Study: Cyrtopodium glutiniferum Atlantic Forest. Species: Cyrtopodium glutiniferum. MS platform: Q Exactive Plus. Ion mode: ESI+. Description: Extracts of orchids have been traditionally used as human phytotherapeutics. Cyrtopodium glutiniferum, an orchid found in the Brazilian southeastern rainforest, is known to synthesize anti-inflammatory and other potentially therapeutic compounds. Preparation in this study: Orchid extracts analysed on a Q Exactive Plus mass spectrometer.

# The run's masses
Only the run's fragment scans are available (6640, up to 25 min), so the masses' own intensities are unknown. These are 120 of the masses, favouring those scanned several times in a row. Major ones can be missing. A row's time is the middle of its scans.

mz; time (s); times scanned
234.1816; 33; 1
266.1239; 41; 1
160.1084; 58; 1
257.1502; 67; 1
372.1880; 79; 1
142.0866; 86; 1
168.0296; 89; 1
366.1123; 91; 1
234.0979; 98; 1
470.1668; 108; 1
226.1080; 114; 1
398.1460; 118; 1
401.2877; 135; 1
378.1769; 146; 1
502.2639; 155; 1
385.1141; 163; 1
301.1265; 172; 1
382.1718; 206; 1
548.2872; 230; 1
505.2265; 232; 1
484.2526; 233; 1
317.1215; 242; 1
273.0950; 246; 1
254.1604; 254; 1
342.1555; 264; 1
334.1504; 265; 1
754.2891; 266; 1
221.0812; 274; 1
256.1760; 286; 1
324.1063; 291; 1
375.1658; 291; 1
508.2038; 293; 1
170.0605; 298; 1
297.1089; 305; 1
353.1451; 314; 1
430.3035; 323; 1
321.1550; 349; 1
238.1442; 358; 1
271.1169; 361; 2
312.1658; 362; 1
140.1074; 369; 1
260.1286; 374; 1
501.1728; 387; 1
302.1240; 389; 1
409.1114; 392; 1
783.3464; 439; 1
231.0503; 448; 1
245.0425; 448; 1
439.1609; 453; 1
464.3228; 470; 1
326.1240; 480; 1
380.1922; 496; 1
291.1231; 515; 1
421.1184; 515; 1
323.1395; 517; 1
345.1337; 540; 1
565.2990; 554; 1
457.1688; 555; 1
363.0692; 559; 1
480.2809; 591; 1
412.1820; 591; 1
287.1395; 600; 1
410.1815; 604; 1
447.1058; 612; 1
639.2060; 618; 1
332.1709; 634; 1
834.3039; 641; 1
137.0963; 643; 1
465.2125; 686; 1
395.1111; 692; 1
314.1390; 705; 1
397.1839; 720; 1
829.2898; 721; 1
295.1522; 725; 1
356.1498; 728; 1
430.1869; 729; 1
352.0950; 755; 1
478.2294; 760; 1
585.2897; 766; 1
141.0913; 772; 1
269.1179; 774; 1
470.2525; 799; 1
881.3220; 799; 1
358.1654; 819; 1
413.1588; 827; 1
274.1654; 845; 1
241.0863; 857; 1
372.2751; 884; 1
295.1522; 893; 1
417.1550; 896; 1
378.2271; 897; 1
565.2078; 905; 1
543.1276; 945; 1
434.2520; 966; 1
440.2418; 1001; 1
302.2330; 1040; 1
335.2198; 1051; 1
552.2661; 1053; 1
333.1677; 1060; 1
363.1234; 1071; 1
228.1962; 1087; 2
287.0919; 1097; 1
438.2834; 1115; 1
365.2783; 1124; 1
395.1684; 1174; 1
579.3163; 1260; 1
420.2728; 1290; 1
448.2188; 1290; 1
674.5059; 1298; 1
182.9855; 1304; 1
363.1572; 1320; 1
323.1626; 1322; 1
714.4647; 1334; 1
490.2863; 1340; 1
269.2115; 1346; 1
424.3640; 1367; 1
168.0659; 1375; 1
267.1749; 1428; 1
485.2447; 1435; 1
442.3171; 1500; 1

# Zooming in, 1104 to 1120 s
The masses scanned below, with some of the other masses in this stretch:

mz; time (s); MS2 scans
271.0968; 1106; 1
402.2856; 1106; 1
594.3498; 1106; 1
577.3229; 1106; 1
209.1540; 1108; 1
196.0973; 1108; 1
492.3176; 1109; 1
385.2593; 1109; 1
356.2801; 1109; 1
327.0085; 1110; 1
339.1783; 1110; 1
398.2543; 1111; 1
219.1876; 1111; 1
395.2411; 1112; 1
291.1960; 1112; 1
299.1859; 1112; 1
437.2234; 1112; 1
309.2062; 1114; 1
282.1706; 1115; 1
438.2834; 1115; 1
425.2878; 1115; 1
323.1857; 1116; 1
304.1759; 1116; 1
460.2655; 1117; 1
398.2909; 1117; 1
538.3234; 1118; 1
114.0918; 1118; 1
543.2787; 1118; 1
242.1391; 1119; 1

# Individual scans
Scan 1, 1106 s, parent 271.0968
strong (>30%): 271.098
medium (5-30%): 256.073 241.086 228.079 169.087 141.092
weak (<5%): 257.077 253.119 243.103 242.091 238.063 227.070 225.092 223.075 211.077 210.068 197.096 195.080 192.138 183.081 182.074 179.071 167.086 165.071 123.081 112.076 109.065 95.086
Likely formula C16H14O4 ([M+H]+, ion C16H15O4+).

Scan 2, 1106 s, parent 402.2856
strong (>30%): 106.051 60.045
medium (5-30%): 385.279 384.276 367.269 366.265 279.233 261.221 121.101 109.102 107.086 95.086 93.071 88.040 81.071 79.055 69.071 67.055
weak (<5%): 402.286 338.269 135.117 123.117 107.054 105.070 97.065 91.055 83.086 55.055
Likely formula C21H39NO6 ([M+H]+, ion C21H40NO6+).
Peaks:
  60.045: C2H6NO+
  67.055: C5H7+
  69.071: C5H9+
  79.055: C6H7+
  81.071: C6H9+
  88.040: C3H6NO2+
  93.071: C7H9+
  95.086: C7H11+
  106.051: C3H8NO3+
  107.086: C8H11+
  109.102: C8H13+
  121.101: C9H13+
  135.117: C10H15+
  279.233: C18H31O2+
  366.265: C21H36NO4+ (2 H2O lost)
  384.276: C21H38NO5+ (H2O lost)
  402.286: C21H40NO6+ precursor

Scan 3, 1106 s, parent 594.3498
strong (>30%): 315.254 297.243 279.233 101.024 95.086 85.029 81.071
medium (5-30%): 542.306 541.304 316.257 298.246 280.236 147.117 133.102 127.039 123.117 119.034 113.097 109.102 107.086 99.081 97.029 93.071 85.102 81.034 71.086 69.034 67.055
Likely formula C28H48O12 ([M+NH4]+, ion C28H52NO12+).
Peaks:
  67.055: C5H7+
  69.034: C4H5O+
  71.086: C5H11+
  81.034: C5H5O+
  81.071: C6H9+
  85.029: C4H5O2+
  85.102: C6H13+
  93.071: C7H9+
  95.086: C7H11+
  97.029: C5H5O2+
  99.081: C6H11O+
  101.024: C4H5O3+
  107.086: C8H11+
  109.102: C8H13+
  113.097: C7H13O+
  119.034: C4H7O4+
  123.117: C9H15+
  127.039: C6H7O3+
  133.102: C10H13+
  147.117: C11H15+
  279.233: C18H31O2+
  541.304: C28H45O10+ (2 H2O + NH3 lost)

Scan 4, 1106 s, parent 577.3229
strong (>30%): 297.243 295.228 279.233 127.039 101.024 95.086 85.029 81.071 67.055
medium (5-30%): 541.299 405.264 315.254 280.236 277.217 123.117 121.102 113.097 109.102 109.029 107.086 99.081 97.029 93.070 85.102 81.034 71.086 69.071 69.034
Elutes with scan 3, and the two masses fit one molecule, C28H48O12, as [M+NH4]+ there and [M+H]+ here. That would make the ion C28H49O12+.
Peaks:
  67.055: C5H7+
  69.034: C4H5O+
  69.071: C5H9+
  71.086: C5H11+
  81.034: C5H5O+
  81.071: C6H9+
  85.029: C4H5O2+
  85.102: C6H13+
  93.070: C7H9+
  95.086: C7H11+
  97.029: C5H5O2+
  99.081: C6H11O+
  101.024: C4H5O3+
  107.086: C8H11+
  109.029: C6H5O2+
  109.102: C8H13+
  113.097: C7H13O+
  121.102: C9H13+
  123.117: C9H15+
  127.039: C6H7O3+
  279.233: C18H31O2+
  295.228: C18H31O3+
  297.243: C18H33O3+
  315.254: C18H35O4+

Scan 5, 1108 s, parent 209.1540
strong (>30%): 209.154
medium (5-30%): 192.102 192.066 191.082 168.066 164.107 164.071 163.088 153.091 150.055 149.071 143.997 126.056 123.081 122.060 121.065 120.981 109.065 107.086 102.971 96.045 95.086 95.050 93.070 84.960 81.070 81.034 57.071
The ion is C13H21O2+.

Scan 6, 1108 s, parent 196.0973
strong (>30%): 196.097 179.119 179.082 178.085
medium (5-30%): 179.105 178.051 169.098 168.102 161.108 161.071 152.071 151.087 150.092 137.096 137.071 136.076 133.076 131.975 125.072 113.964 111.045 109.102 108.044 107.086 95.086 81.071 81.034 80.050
Ion formula probably C10H14NO3+. The call may need more than this one scan.

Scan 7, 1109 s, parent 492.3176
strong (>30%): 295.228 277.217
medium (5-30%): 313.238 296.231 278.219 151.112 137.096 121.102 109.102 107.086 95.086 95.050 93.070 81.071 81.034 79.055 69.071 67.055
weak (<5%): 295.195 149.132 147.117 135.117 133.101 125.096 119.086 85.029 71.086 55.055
Likely formula C24H42O9 ([M+NH4]+, ion C24H46NO9+).
Peaks:
  67.055: C5H7+
  69.071: C5H9+
  79.055: C6H7+
  81.034: C5H5O+
  81.071: C6H9+
  93.070: C7H9+
  95.050: C6H7O+
  95.086: C7H11+
  107.086: C8H11+
  109.102: C8H13+
  121.102: C9H13+
  137.096: C9H13O+
  151.112: C10H15O+
  295.228: C18H31O3+

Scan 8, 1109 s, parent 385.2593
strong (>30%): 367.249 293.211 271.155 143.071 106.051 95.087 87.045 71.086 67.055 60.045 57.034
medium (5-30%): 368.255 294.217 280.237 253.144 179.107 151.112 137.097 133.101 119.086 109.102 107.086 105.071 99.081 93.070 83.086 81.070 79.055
Likely formula C21H36O6 ([M+H]+, ion C21H37O6+).
Peaks:
  57.034: C3H5O+
  67.055: C5H7+
  71.086: C5H11+
  79.055: C6H7+
  81.070: C6H9+
  83.086: C6H11+
  87.045: C4H7O2+
  93.070: C7H9+
  95.087: C7H11+
  99.081: C6H11O+
  105.071: C8H9+
  107.086: C8H11+
  109.102: C8H13+
  119.086: C9H11+
  133.101: C10H13+
  137.097: C9H13O+
  143.071: C7H11O3+
  151.112: C10H15O+
  179.107: C11H15O2+
  253.144: C14H21O4+
  271.155: C14H23O5+
  367.249: C21H35O5+ (H2O lost)

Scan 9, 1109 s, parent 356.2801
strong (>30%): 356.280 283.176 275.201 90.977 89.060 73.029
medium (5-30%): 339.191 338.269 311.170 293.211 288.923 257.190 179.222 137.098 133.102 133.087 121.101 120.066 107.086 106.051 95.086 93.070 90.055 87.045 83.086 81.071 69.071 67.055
The ion is C20H38NO4+.
Peaks:
  67.055: C5H7+
  69.071: C5H9+
  73.029: C3H5O2+
  81.071: C6H9+
  83.086: C6H11+
  87.045: C4H7O2+
  90.055: C3H8NO2+
  93.070: C7H9+
  95.086: C7H11+
  106.051: C3H8NO3+
  107.086: C8H11+
  120.066: C4H10NO3+
  121.101: C9H13+
  133.102: C10H13+
  137.098: C9H13O+
  275.201: C18H27O2+
  356.280: C20H38NO4+ precursor

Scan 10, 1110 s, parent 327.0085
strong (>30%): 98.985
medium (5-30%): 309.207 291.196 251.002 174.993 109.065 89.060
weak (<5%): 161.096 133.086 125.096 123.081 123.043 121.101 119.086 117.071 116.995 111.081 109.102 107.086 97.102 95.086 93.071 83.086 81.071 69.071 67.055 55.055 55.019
Likely formula C9H18Cl3O4P ([M+H]+, ion C9H19Cl3O4P+).

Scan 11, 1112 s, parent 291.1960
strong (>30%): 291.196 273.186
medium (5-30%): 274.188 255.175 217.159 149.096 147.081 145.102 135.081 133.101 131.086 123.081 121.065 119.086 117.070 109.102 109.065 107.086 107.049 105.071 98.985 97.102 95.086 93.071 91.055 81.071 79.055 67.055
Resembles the [M+H-2H2O]+ spectrum of FA 18:2;O3 (m/z 293.2111); the precursor differs by -H2. That gives C18H27O3+. The formula is firmer than the structure.
Peaks:
  67.055: C5H7+
  79.055: C6H7+
  81.071: C6H9+
  91.055: C7H7+
  93.071: C7H9+
  95.086: C7H11+
  97.102: C7H13+
  105.071: C8H9+
  107.049: C7H7O+
  107.086: C8H11+
  109.065: C7H9O+
  109.102: C8H13+
  117.070: C9H9+
  119.086: C9H11+
  121.065: C8H9O+
  123.081: C8H11O+
  131.086: C10H11+
  133.101: C10H13+
  135.081: C9H11O+
  145.102: C11H13+
  147.081: C10H11O+
  149.096: C10H13O+
  255.175: C18H23O+ (2 H2O lost)
  273.186: C18H25O2+ (H2O lost)
  291.196: C18H27O3+ precursor

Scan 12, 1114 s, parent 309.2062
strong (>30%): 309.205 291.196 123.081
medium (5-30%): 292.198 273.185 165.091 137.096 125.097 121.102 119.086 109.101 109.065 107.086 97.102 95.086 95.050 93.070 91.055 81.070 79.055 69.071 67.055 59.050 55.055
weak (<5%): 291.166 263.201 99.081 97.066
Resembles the [M+H-H2O]+ spectrum of FA 18:3;O2 (m/z 293.2111); the precursor differs by +O. That gives C18H29O4+. The scaffold is a hypothesis.
Peaks:
  55.055: C4H7+
  67.055: C5H7+
  69.071: C5H9+
  79.055: C6H7+
  81.070: C6H9+
  91.055: C7H7+
  93.070: C7H9+
  95.050: C6H7O+
  95.086: C7H11+
  97.066: C6H9O+
  97.102: C7H13+
  99.081: C6H11O+
  107.086: C8H11+
  109.065: C7H9O+
  109.101: C8H13+
  119.086: C9H11+
  121.102: C9H13+
  123.081: C8H11O+
  125.097: C8H13O+
  137.096: C9H13O+
  165.091: C10H13O2+
  291.196: C18H27O3+ (H2O lost)
  309.205: C18H29O4+ precursor

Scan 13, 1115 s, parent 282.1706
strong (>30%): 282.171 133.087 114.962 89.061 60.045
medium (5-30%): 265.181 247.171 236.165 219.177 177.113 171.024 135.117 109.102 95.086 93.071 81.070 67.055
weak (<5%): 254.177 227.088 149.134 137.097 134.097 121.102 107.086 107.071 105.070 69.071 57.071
The ion is C15H24NO4+.
Peaks:
  57.071: C4H9+
  60.045: C2H6NO+
  67.055: C5H7+
  69.071: C5H9+
  81.070: C6H9+
  93.071: C7H9+
  95.086: C7H11+
  105.070: C8H9+
  107.071: C4H11O3+
  107.086: C8H11+
  109.102: C8H13+
  121.102: C9H13+
  134.097: C9H12N+
  135.117: C10H15+
  137.097: C9H13O+
  149.134: C11H17+
  236.165: C14H22NO2+ (CH2O2 lost)
  254.177: C14H24NO3+ (CO lost)
  282.171: C15H24NO4+ precursor

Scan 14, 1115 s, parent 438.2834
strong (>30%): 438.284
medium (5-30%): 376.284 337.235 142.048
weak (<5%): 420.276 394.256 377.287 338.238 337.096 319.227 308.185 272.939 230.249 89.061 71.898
Likely formula C22H41NO6 ([M+Na]+, ion C22H41NNaO6+).
Candidates for C22H41NO6 [M+Na]+, with the chance of each:
  CC(O)C(NC(=O)CCCCCCCC1OC1CCCCCCCCO)C(=O)O (in silico): 0.07
  CC(O)C(NC(=O)CCCCCCCCCCCCCCCCC(=O)O)C(=O)O (in silico): 0.06
  none of these: 0.87
Peaks:
  142.048: C4H9NNaO3+
  230.249: C14H32NO+
  308.185: C15H27NNaO4+
  319.227: C18H32NaO3+
  376.284: C21H39NNaO3+ (CH2O3 lost)
  438.284: C22H41NNaO6+ precursor

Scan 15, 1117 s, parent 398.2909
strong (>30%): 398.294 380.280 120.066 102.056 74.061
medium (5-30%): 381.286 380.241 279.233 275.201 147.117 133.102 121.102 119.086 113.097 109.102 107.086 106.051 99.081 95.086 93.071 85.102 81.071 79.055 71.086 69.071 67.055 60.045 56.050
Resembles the [M+H]+ spectrum of FA 14:1 amide of threonine (m/z 328.2482); the precursor differs by +C4H6O. Ion C22H40NO5+, neutral C22H39NO5. The link is tentative.
Peaks:
  56.050: C3H6N+
  60.045: C2H6NO+
  67.055: C5H7+
  69.071: C5H9+
  74.061: C3H8NO+
  79.055: C6H7+
  81.071: C6H9+
  93.071: C7H9+
  95.086: C7H11+
  102.056: C4H8NO2+
  106.051: C3H8NO3+
  107.086: C8H11+
  109.102: C8H13+
  120.066: C4H10NO3+
  121.102: C9H13+
  279.233: C18H31O2+
  380.280: C22H38NO4+ (H2O lost)
  398.294: C22H40NO5+ precursor

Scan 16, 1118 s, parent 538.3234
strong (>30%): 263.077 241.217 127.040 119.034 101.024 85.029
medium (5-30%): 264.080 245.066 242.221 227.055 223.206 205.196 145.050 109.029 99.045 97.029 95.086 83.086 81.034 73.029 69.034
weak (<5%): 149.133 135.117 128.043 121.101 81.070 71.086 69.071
Likely formula C25H44O11 ([M+NH4]+, ion C25H48NO11+).
Peaks:
  69.034: C4H5O+
  69.071: C5H9+
  73.029: C3H5O2+
  81.034: C5H5O+
  83.086: C6H11+
  85.029: C4H5O2+
  95.086: C7H11+
  97.029: C5H5O2+
  99.045: C5H7O2+
  101.024: C4H5O3+
  109.029: C6H5O2+
  119.034: C4H7O4+
  127.040: C6H7O3+
  135.117: C10H15+
  145.050: C6H9O4+
  149.133: C11H17+
  205.196: C15H25+
  223.206: C15H27O+
  227.055: C10H11O6+
  241.217: C15H29O2+
  245.066: C10H13O7+
  263.077: C10H15O8+

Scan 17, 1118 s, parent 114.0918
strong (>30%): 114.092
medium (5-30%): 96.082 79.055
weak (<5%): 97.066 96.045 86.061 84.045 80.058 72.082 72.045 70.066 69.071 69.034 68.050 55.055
Likely formula C6H11NO ([M+H]+, ion C6H12NO+).
Candidates for C6H11NO [M+H]+, with the chance of each:
  Caprolactam, OC1=NCCCCC1: 0.13
  3-iminohexan-2-one, CCCC(=N)C(C)=O: 0.11
  1-imino-4-methylpentan-2-one, CC(C)CC(=O)C=N: 0.03
  none of these: 0.73
Peaks:
  55.055: C4H7+ (C2H5NO lost)
  68.050: C4H6N+ (C2H6O lost)
  69.034: C4H5O+ (C2H7N lost)
  69.071: C5H9+ (CH3NO lost)
  70.066: C4H8N+ (C2H4O lost)
  72.045: C3H6NO+ (C3H6 lost)
  72.082: C4H10N+ (C2H2O lost)
  79.055: C6H7+ (H2O + NH3 lost)
  84.045: C4H6NO+ (C2H6 lost)
  86.061: C4H8NO+ (C2H4 lost)
  96.082: C6H10N+ (H2O lost)
  97.066: C6H9O+ (NH3 lost)
  114.092: C6H12NO+ precursor

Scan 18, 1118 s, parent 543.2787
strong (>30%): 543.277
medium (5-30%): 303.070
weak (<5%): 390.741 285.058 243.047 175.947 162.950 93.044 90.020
Comes out with scan 16, and together they fit one molecule, C25H44O11, as [M+NH4]+ there and [M+Na]+ here. The ion is then C25H44NaO11+.
Peaks:
  303.070: C10H16NaO9+
  543.277: C25H44NaO11+ precursor

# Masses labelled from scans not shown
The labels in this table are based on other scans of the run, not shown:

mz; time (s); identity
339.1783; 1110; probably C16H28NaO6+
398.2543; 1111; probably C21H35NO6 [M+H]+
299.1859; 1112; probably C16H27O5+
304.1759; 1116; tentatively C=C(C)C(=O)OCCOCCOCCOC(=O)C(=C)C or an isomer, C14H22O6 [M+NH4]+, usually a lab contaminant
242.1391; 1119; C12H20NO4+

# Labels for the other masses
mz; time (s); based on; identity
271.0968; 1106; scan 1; probably C16H14O4 [M+H]+
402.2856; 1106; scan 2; probably C21H39NO6 [M+H]+
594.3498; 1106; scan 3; probably C28H48O12 [M+NH4]+
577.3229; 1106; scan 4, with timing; probably [M+H]+ of the molecule that gives 594.3498 (C28H48O12)
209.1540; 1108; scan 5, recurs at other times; probably C13H21O2+ (perhaps background, or a peak's tail)
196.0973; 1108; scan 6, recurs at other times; tentatively C10H14NO3+ (perhaps background, or a peak's tail)
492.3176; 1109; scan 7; probably C24H42O9 [M+NH4]+
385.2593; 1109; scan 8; probably C21H36O6 [M+H]+
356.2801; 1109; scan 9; C20H38NO4+
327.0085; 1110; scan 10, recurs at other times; probably C9H18Cl3O4P [M+H]+ (perhaps background, or a peak's tail)
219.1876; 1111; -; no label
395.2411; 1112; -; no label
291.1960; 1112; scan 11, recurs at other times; C18H27O3+ (perhaps background, or a peak's tail)
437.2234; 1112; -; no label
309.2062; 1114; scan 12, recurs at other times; C18H29O4+ (perhaps background, or a peak's tail)
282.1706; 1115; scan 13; C15H24NO4+
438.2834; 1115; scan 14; probably C22H41NO6 [M+Na]+
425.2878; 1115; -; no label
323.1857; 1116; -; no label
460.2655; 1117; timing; probably [M+2Na-H]+ of the molecule that gives 438.2834 (C22H41NO6)
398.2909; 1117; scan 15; probably C22H39NO5 [M+H]+
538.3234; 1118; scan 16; probably C25H44O11 [M+NH4]+
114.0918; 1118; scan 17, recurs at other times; probably C6H11NO [M+H]+ (perhaps background, or a peak's tail)
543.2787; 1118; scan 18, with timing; probably [M+Na]+ of the molecule that gives 538.3234 (C25H44O11)

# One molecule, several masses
- At 1106 s, 2 masses probably come from one molecule, C28H48O12: 594.3498 [M+NH4]+ and 577.3229 [M+H]+.
- At 1115 s, 2 masses probably come from one molecule, C22H41NO6: 438.2834 [M+Na]+ and 460.2655 [M+2Na-H]+.
- At 1118 s, 2 masses probably come from one molecule, C25H44O11: 538.3234 [M+NH4]+ and 543.2787 [M+Na]+.